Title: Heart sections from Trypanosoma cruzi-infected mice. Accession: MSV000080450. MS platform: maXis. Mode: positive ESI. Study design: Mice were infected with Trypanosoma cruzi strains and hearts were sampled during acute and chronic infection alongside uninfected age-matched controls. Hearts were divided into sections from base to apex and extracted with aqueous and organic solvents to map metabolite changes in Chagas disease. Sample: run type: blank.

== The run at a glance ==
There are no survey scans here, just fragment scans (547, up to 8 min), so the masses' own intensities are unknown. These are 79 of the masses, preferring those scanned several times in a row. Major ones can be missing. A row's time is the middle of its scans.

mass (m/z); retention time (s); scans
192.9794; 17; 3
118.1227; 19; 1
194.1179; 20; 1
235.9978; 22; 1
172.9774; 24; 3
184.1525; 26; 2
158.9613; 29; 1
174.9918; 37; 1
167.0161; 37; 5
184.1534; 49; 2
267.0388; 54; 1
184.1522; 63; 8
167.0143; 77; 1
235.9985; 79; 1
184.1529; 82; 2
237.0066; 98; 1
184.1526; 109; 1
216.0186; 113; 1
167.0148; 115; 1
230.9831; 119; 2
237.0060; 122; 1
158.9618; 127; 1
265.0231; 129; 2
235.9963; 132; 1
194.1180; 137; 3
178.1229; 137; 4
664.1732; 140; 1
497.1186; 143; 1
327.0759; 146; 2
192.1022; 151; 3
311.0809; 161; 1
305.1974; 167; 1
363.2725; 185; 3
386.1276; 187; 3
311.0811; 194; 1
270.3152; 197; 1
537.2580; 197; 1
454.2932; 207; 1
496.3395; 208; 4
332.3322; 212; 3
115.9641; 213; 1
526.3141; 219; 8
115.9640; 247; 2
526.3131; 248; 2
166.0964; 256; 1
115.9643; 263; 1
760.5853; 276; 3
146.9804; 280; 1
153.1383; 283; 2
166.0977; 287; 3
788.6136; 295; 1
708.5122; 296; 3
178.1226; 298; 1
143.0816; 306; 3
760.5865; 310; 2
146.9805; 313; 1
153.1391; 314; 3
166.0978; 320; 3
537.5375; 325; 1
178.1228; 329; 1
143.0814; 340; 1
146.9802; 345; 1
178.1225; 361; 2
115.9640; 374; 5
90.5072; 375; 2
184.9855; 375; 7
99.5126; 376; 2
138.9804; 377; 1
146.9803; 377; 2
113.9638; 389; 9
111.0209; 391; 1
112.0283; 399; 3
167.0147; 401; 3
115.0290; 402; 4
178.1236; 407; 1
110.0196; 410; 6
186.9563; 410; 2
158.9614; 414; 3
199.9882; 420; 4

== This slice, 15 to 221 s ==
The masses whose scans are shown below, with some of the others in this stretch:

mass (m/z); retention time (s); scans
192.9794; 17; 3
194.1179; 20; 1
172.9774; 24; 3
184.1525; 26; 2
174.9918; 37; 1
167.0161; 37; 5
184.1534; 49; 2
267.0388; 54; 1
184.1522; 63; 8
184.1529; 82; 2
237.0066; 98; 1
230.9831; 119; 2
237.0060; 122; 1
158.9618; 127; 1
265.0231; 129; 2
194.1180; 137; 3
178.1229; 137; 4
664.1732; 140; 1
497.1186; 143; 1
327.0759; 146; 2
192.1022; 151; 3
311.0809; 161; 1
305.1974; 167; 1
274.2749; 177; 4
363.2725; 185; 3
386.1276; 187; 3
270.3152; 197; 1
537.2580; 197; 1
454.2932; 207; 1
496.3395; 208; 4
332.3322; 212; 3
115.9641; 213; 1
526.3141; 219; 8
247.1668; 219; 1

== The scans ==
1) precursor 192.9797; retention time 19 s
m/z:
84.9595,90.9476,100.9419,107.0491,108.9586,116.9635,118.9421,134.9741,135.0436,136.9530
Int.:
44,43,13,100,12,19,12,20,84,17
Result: Reads as inorganic or metal-containing ion. This scan alone may not settle the call. Confidence 0.78.

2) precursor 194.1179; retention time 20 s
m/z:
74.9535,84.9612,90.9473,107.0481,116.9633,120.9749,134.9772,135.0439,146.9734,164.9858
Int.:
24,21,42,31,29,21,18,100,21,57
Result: Best ion formula, uncertain: C11H16NO2+. Some main peaks are unassigned, so the spectrum may be mixed.

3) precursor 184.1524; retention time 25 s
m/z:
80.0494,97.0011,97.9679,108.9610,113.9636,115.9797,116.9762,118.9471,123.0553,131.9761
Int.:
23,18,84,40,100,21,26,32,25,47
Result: Reads as inorganic or metal-containing ion. This scan alone may not settle the call. Confidence 0.78.

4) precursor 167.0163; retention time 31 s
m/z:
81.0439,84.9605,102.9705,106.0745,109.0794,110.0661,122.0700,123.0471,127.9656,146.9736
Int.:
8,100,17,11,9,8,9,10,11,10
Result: Reads as inorganic or metal-containing ion. This scan alone may not settle the call. Confidence 0.76.

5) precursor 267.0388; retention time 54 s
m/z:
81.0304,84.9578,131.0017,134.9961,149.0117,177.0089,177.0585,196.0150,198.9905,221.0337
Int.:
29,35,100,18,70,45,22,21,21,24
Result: Mass differences fit CH2O2 to 221.0337, C5H8O4 to 134.9961. Formula: undetermined. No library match.

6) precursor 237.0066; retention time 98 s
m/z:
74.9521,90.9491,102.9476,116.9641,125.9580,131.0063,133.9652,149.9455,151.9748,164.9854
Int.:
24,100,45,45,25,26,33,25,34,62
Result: Mass differences fit C6H10O4 to 90.9491, C6H10O5 to 74.9521. Formula: undetermined. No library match.

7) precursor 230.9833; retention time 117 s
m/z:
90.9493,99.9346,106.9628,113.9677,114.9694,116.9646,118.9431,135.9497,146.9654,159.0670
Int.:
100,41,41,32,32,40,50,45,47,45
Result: Reads as inorganic or metal-containing ion. This scan alone may not settle the call. Confidence 0.78.

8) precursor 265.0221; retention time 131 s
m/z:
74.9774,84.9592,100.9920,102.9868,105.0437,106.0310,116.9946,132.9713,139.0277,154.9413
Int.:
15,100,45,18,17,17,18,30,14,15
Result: Mass differences fit C6H12O6 to 84.9592. Formula: undetermined. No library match.

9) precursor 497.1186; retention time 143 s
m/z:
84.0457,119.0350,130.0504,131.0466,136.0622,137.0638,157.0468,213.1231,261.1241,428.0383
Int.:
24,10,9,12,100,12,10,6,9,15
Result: Best ion formula, uncertain: C18H22N6O9P+. Confidence 0.64.
Possible structures for C18H21N6O9P [M+H]+ (probability):
2-Amino-3-hydroxy-4-methylbenzoyl-AMP, Cc1ccc(C(=O)OP(=O)(O)OCC2OC(n3cnc4c(N)ncnc43)C(O)C2O)c(N)c1O 43%
Cc1ncc(COP(=O)(O)OC2C(CO)OC(n3cnc4c(N)ncnc43)C2O)c(C=O)c1O 4%
none of these 53%
Annotated peaks:
84.0457 C4H6NO+
130.0504 C5H8NO3+

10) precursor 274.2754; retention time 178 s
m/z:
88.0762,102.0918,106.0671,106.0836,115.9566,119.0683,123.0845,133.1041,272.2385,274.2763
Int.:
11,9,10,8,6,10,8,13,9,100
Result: Best ion formula, uncertain: C16H36NO2+.

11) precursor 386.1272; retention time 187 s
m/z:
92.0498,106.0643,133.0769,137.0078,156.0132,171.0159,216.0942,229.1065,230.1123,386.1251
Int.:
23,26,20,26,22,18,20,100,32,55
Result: Ion C18H20N5O3S+, likely [M+H]+ of C18H19N5O3S; structure open. This scan alone may not settle the call. Confidence 0.92.
Annotated peaks:
92.0498 C6H6N+
106.0643 C7H8N+
133.0769 C8H9N2+
386.1251 C18H20N5O3S+ precursor

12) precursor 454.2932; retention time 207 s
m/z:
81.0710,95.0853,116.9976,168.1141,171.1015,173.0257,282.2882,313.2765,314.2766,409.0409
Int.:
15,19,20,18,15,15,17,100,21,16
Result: Best ion formula, uncertain: C21H45NO7P+. Confidence 0.86. Class: Glycerophospholipids.
Annotated peaks:
81.0710 C6H9+
95.0853 C7H11+
171.1015 C9H15O3+
313.2765 C19H37O3+

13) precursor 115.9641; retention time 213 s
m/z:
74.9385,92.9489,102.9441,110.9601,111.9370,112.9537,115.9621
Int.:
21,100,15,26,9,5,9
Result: Reads as inorganic or metal-containing ion. Confidence 0.80.

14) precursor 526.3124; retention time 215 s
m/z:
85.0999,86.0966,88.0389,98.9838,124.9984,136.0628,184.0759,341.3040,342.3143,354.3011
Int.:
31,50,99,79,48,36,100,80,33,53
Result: Tentatively the lipid LPS 18:0 (C24H48NO9P, [M+H]+). This scan alone may not settle the call. Confidence 0.52.
Annotated peaks:
85.0999 C6H13+
86.0966 C5H12N+
88.0389 C3H6NO2+
98.9838 H4O4P+
124.9984 C2H6O4P+
184.0759 C12H10NO+
341.3040 C21H41O3+
354.3011 C21H40NO3+

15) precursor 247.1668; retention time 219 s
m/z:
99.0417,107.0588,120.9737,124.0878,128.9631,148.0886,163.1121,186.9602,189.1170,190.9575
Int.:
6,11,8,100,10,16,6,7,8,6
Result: The ion at 124.0878 would be the monomer if this is a proton-bound dimer. Formula: undetermined. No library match.

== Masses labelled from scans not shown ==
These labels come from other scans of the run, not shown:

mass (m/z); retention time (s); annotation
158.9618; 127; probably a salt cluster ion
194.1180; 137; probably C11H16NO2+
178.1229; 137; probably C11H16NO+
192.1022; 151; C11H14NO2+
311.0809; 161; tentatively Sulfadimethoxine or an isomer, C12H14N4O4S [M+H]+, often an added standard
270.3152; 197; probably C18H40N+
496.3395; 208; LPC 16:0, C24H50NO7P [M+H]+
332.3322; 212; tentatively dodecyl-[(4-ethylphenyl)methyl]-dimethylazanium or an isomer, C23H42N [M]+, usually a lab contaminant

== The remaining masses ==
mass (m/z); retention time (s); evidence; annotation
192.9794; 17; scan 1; probably an inorganic or metal-containing ion
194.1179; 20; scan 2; tentatively C11H16NO2+ (the spectrum may be mixed)
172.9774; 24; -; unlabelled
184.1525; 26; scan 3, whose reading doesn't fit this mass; unlabelled
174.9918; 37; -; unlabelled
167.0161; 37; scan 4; probably an inorganic or metal-containing ion
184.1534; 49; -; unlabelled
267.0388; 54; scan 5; unlabelled
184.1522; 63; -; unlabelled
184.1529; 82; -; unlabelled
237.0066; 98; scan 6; unlabelled
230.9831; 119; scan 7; probably an inorganic or metal-containing ion
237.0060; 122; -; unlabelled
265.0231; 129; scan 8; unlabelled
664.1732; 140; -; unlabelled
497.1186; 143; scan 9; tentatively C18H22N6O9P+
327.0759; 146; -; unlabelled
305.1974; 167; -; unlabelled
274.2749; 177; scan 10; tentatively C16H36NO2+
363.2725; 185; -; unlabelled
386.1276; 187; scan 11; probably C18H19N5O3S [M+H]+
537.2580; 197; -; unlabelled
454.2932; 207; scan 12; tentatively C21H45NO7P+
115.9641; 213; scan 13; probably an inorganic or metal-containing ion
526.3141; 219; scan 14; tentatively LPS 18:0, C24H48NO9P [M+H]+
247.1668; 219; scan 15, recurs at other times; unlabelled (perhaps background, or a peak's tail)